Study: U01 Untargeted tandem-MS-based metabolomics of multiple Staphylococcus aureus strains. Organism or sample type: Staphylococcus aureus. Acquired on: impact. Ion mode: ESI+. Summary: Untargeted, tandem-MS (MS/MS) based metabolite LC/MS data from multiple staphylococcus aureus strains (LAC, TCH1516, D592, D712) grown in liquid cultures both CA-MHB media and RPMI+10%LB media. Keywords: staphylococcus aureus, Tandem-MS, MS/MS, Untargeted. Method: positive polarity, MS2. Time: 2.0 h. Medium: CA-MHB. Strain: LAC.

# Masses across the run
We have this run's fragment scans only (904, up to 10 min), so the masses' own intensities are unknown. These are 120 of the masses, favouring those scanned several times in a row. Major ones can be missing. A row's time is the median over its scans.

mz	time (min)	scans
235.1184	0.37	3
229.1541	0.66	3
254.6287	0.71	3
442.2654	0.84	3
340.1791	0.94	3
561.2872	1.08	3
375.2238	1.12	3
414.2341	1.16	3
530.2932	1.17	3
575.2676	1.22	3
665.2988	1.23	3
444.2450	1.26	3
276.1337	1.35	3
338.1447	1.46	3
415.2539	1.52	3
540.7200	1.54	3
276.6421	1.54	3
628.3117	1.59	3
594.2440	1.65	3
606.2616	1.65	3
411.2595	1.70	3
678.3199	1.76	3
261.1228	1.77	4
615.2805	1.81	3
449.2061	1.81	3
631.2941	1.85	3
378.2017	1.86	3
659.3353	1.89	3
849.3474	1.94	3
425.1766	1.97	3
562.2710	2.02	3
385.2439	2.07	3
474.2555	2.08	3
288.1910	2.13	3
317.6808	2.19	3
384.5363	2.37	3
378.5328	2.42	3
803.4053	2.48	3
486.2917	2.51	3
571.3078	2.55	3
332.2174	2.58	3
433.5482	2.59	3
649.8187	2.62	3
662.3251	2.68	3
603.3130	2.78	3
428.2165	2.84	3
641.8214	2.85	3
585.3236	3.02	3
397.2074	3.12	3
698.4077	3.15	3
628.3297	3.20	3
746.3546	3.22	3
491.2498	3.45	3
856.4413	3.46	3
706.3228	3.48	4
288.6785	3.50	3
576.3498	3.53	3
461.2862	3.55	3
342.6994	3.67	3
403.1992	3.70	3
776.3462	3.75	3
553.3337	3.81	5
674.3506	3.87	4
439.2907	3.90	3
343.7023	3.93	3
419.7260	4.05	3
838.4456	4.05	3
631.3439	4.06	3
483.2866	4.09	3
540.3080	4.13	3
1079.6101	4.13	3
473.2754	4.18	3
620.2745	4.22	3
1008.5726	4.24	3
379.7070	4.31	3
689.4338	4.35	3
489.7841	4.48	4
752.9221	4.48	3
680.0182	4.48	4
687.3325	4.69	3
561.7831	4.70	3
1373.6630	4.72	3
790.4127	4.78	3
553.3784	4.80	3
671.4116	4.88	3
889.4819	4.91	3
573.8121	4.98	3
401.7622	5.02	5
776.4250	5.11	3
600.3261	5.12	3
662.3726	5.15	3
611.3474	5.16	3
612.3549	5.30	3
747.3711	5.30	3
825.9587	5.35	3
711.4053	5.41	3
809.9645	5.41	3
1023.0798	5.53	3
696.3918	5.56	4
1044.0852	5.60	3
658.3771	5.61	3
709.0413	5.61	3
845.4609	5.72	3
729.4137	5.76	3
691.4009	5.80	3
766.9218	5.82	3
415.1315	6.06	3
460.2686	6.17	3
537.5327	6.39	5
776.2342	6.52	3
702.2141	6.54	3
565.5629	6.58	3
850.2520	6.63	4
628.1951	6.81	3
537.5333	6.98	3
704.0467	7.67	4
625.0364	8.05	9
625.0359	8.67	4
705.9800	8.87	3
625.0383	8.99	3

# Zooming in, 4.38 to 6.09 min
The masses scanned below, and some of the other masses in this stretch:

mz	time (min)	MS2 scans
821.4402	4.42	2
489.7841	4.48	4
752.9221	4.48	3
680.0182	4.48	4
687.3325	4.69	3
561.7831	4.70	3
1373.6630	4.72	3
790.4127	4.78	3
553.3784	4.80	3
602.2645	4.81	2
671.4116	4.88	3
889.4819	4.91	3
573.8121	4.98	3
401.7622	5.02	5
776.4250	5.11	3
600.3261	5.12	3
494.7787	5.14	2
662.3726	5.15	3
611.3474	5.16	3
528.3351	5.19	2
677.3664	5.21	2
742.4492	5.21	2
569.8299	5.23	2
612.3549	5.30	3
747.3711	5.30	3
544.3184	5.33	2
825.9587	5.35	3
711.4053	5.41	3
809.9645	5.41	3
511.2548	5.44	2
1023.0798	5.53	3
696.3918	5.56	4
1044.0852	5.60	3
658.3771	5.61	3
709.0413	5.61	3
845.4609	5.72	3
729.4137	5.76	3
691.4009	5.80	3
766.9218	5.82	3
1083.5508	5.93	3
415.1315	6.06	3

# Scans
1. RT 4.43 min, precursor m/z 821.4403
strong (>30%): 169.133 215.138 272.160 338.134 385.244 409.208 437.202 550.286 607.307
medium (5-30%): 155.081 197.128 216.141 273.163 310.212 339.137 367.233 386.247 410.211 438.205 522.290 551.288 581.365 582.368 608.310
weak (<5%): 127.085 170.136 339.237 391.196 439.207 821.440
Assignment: C38H61N8O12+; most likely C38H60N8O12 as [M+H]+. No structure assigned.
Assigned peaks: 821.440 = C38H61N8O12+ (precursor); 310.212 = C16H28N3O3+; 215.138 = C10H19N2O3+; 197.128 = C10H17N2O2+; 169.133 = C9H17N2O+; 155.081 = C7H11N2O2+; 127.085 = C6H11N2O+
Structure candidates for C38H60N8O12 [M+H]+, most likely first: CC(C)CC(NC(=O)C(NC(=O)C1CCCN1C(=O)C(CCC(=O)O)NC(=O)C1CCC(=O)N1)C(C)C)C(=O)NCC(=O)N1CCCC1C(=O)NC(C(=O)O)C(C)C (in silico): 20%; other: 80%

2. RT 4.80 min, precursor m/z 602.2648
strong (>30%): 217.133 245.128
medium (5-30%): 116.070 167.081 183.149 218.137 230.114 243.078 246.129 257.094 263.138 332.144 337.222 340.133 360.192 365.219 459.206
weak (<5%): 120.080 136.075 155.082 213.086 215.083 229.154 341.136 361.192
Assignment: C29H40N5O7S+; most likely C29H39N5O7S as [M+H]+. No structure assigned.
Assigned peaks: 263.138 = C14H19N2O3+; 245.128 = C14H17N2O2+; 229.154 = C11H21N2O3+; 217.133 = C13H17N2O+; 213.086 = C9H13N2O4+; 183.149 = C10H19N2O+; 167.081 = C8H11N2O2+; 136.075 = C8H10NO+; 120.080 = C8H10N+; 116.070 = C5H10NO2+
Structure candidates for C29H39N5O7S [M+H]+, most likely first: CSCCC(NC(=O)C1CCC(=O)N1)C(=O)N1CCCC1C(=O)NC(Cc1ccccc1)C(=O)N1CCCC1C(=O)O (in silico): 22%; other: 78%

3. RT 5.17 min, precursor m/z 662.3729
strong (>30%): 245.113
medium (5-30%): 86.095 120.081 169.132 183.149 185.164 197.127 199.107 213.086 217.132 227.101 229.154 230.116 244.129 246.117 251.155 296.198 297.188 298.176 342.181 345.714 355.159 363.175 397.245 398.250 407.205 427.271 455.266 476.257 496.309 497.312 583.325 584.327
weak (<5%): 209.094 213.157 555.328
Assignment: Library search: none. Formula: undetermined. Fragments with one fitting formula: 120.081 C8H10N+, 86.095 C5H12N+.

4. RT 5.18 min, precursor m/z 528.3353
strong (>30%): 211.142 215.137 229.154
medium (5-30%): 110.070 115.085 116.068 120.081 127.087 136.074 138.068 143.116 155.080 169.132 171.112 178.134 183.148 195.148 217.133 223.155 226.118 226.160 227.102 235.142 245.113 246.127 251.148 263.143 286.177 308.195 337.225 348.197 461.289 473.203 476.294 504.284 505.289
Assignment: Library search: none. Formula: undetermined. Fragments with one fitting formula: 127.087 C6H11N2O+, 120.081 C8H10N+, 115.085 C5H11N2O+. Often a marker: 120.081 (phenylalanine immonium); isomers are possible.

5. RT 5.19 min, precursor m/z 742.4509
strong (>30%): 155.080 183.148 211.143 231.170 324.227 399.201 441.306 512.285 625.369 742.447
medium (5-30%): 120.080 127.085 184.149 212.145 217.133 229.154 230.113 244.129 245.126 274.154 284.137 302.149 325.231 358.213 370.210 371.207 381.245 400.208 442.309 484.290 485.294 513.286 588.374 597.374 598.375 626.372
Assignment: [M+H]+ of C38H59N7O8; a weak lead is CCC(C)C(NC(=O)C(NC(=O)C1CCCN1C(=O)C(Cc1ccccc1)NC(=O)C1CCCN1C(=O)CN)C(C)CC)C(=O)NC(C(=O)O)C(C)C or something close to it. Class: Polypeptides.
Assigned peaks: 742.447 = C38H60N7O8+ (precursor); 512.285 = C27H38N5O5+; 370.210 = C21H28N3O3+; 324.227 = C17H30N3O3+; 302.149 = C16H20N3O3+; 284.137 = C16H18N3O2+; 274.154 = C15H20N3O2+; 231.170 = C11H23N2O3+; 229.154 = C11H21N2O3+; 217.133 = C13H17N2O+; 211.143 = C11H19N2O2+; 183.148 = C10H19N2O+; 155.080 = C7H11N2O2+; 127.085 = C6H11N2O+; 120.080 = C8H10N+
Structure candidates for C38H59N7O8 [M+H]+, most likely first: CCC(C)C(NC(=O)C(NC(=O)C1CCCN1C(=O)C(Cc1ccccc1)NC(=O)C1CCCN1C(=O)CN)C(C)CC)C(=O)NC(C(=O)O)C(C)C: 42%; CCC(C)C(NC(=O)C1CCCN1C(=O)C(Cc1ccccc1)NC(=O)C1CCCN1C(=O)CN)C(=O)NC(CC(C)C)C(=O)NC(C(=O)O)C(C)C: 12%; other: 46%

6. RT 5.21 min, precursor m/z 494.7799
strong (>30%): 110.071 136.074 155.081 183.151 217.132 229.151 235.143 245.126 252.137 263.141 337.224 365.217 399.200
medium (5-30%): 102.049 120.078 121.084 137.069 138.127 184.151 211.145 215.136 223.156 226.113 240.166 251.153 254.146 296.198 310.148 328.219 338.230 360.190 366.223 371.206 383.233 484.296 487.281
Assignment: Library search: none. Formula: undetermined. Fragments with one fitting formula: 138.127 C9H16N+, 121.084 C5H13O3+.

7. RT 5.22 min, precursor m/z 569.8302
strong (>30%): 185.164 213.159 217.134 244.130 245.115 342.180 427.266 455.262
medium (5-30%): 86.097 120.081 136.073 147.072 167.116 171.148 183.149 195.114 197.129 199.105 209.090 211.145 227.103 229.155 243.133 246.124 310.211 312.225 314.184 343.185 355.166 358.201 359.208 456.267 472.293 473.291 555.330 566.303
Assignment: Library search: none. Formula: undetermined. Fragments with one fitting formula: 120.081 C8H10N+, 86.097 C5H12N+. Often a marker: 120.081 (phenylalanine immonium); isomers are possible.

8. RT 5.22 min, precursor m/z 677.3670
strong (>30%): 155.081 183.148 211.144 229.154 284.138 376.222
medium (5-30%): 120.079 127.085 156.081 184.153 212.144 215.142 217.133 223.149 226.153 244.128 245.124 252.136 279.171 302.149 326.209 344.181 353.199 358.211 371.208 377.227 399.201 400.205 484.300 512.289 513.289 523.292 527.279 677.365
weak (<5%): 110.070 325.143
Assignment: C36H49N6O7+; most likely C36H48N6O7 as [M+H]+. No structure assigned.
Assigned peaks: 677.365 = C36H49N6O7+ (precursor); 513.289 = C29H41N2O6+; 512.289 = C32H38N3O3+; 376.222 = C20H30N3O4+; 358.211 = C20H28N3O3+; 326.209 = C21H28NO2+; 302.149 = C16H20N3O3+; 284.138 = C16H18N3O2+; 252.136 = C17H18NO+; 245.124 = C9H17N4O4+; 244.128 = C10H18N3O4+; 229.154 = C11H21N2O3+; 217.133 = C13H17N2O+; 215.142 = C15H19O+; 212.144 = C15H18N+; 211.144 = C11H19N2O2+; 183.148 = C10H19N2O+; 156.081 = C11H10N+; 155.081 = C7H11N2O2+; 127.085 = C6H11N2O+; 120.079 = C8H10N+; 110.070 = C5H8N3+
Structure candidates for C36H48N6O7 [M+H]+, most likely first: CC(C)CC(NC(=O)C1CCCN1C(=O)C(Cc1ccccc1)NC(=O)C1CCCN1C(=O)CN)C(=O)NC(Cc1ccccc1)C(=O)O (in silico): 7%; CCC(C)C(NC(=O)C1CCCN1C(=O)C(Cc1ccccc1)NC(=O)C1CCCN1C(=O)CN)C(=O)NC(Cc1ccccc1)C(=O)O (in silico): 4%; other: 89%

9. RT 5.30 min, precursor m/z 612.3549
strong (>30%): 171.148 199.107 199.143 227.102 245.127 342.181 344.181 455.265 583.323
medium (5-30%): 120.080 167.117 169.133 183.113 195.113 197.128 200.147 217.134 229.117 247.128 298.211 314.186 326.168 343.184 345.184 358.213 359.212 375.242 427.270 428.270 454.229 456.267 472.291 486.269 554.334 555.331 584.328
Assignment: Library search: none. Formula: undetermined. Fragments with one fitting formula: 120.080 C8H10N+. Often a marker: 120.080 (phenylalanine immonium); isomers are possible.

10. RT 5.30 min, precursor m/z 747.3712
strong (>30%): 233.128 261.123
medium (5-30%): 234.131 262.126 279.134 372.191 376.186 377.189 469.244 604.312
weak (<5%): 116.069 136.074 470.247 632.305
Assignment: C39H51N6O9+; most likely C39H50N6O9 as [M+H]+. No structure assigned.
Assigned peaks: 632.305 = C34H42N5O7+; 261.123 = C14H17N2O3+; 233.128 = C13H17N2O2+

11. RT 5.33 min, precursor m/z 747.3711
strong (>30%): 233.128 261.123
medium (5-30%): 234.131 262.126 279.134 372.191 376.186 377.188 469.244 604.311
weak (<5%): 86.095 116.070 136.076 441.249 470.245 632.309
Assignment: C39H51N6O9+; most likely C39H50N6O9 as [M+H]+. No structure assigned. Class: Polypeptides.
Assigned peaks: 632.309 = C34H42N5O7+; 261.123 = C14H17N2O3+; 233.128 = C13H17N2O2+; 116.070 = C5H10NO2+

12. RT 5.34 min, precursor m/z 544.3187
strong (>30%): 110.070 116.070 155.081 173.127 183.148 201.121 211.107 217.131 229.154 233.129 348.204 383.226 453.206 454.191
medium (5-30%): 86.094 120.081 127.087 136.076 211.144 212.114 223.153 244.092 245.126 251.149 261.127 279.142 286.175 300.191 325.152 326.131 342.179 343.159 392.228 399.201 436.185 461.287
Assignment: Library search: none. Formula: undetermined. Fragments with one fitting formula: 127.087 C6H11N2O+, 120.081 C8H10N+, 116.070 C5H10NO2+. Often a marker: 120.081 (phenylalanine immonium); isomers are possible.

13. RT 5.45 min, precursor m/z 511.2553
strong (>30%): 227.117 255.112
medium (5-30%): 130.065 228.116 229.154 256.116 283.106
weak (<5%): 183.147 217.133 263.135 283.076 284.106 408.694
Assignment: C27H35N4O6+; most likely C27H34N4O6 as [M+H]+. No structure assigned.
Assigned peaks: 283.106 = C16H15N2O3+; 255.112 = C15H15N2O2+; 229.154 = C11H21N2O3+; 227.117 = C14H15N2O+; 130.065 = C9H8N+

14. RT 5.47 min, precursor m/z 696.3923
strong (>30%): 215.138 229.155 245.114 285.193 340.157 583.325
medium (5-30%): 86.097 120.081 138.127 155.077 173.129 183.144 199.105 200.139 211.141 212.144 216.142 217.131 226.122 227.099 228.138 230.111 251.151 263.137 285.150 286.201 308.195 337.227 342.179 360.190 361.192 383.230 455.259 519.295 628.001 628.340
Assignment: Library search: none. Formula: undetermined. Fragments with one fitting formula: 120.081 C8H10N+, 86.097 C5H12N+.

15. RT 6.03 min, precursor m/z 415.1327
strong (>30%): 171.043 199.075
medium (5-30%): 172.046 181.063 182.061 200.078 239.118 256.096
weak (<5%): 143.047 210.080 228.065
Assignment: Level 2: nafcillin | C21H22N2O5S | [M+H]+ | CCOc1ccc2ccccc2c1C(=O)NC1C(=O)N2C1SC(C)(C)C2C(=O)O.
Assigned peaks: 256.096 = C15H14NO3+; 239.118 = C15H15N2O+; 210.080 = C7H16NO4S+; 143.047 = C10H7O+

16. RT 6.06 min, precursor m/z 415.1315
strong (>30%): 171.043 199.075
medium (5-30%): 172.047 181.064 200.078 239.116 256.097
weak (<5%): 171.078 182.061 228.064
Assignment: [M+H]+ of nafcillin (C21H22N2O5S); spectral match. CCOc1ccc2ccccc2c1C(=O)NC1C(=O)N2C1SC(C)(C)C2C(=O)O Isomers are not excluded.
Assigned peaks: 239.116 = C15H15N2O+; 182.061 = C9H12NOS+

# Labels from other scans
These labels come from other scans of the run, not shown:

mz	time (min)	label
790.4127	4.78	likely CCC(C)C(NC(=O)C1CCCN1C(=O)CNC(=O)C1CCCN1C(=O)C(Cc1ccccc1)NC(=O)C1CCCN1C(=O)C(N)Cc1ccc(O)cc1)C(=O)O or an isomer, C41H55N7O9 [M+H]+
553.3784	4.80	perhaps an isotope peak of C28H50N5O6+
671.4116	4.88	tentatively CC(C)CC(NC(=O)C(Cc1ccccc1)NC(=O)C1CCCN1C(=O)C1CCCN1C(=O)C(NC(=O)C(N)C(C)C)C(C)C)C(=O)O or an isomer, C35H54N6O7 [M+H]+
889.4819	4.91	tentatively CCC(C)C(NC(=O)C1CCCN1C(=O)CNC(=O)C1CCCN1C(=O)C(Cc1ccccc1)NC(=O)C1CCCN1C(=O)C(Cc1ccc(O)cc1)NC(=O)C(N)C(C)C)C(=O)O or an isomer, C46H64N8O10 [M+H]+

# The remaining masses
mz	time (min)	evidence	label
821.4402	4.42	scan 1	probably C38H60N8O12 [M+H]+
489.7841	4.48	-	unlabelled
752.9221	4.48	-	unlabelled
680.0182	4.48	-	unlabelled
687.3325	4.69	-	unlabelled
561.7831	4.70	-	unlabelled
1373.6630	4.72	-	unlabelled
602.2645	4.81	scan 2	probably C29H39N5O7S [M+H]+
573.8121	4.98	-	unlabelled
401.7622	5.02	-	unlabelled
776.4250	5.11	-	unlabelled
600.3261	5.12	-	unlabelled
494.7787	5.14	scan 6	unlabelled
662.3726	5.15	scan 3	unlabelled
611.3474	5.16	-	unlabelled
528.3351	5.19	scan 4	unlabelled
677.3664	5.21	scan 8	probably C36H48N6O7 [M+H]+
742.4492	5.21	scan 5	tentatively CCC(C)C(NC(=O)C(NC(=O)C1CCCN1C(=O)C(Cc1ccccc1)NC(=O)C1CCCN1C(=O)CN)C(C)CC)C(=O)NC(C(=O)O)C(C)C or an isomer, C38H59N7O8 [M+H]+
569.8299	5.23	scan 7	unlabelled
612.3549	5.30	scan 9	unlabelled
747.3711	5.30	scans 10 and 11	probably C39H50N6O9 [M+H]+
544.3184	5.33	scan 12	unlabelled
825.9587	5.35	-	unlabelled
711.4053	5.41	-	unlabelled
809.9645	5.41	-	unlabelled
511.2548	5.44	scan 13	probably C27H34N4O6 [M+H]+
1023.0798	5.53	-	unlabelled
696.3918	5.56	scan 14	unlabelled
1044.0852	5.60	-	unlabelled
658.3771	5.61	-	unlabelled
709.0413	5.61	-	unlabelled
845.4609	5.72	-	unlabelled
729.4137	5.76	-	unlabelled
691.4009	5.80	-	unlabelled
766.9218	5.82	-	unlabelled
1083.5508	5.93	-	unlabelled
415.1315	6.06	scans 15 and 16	putatively nafcillin, C21H22N2O5S [M+H]+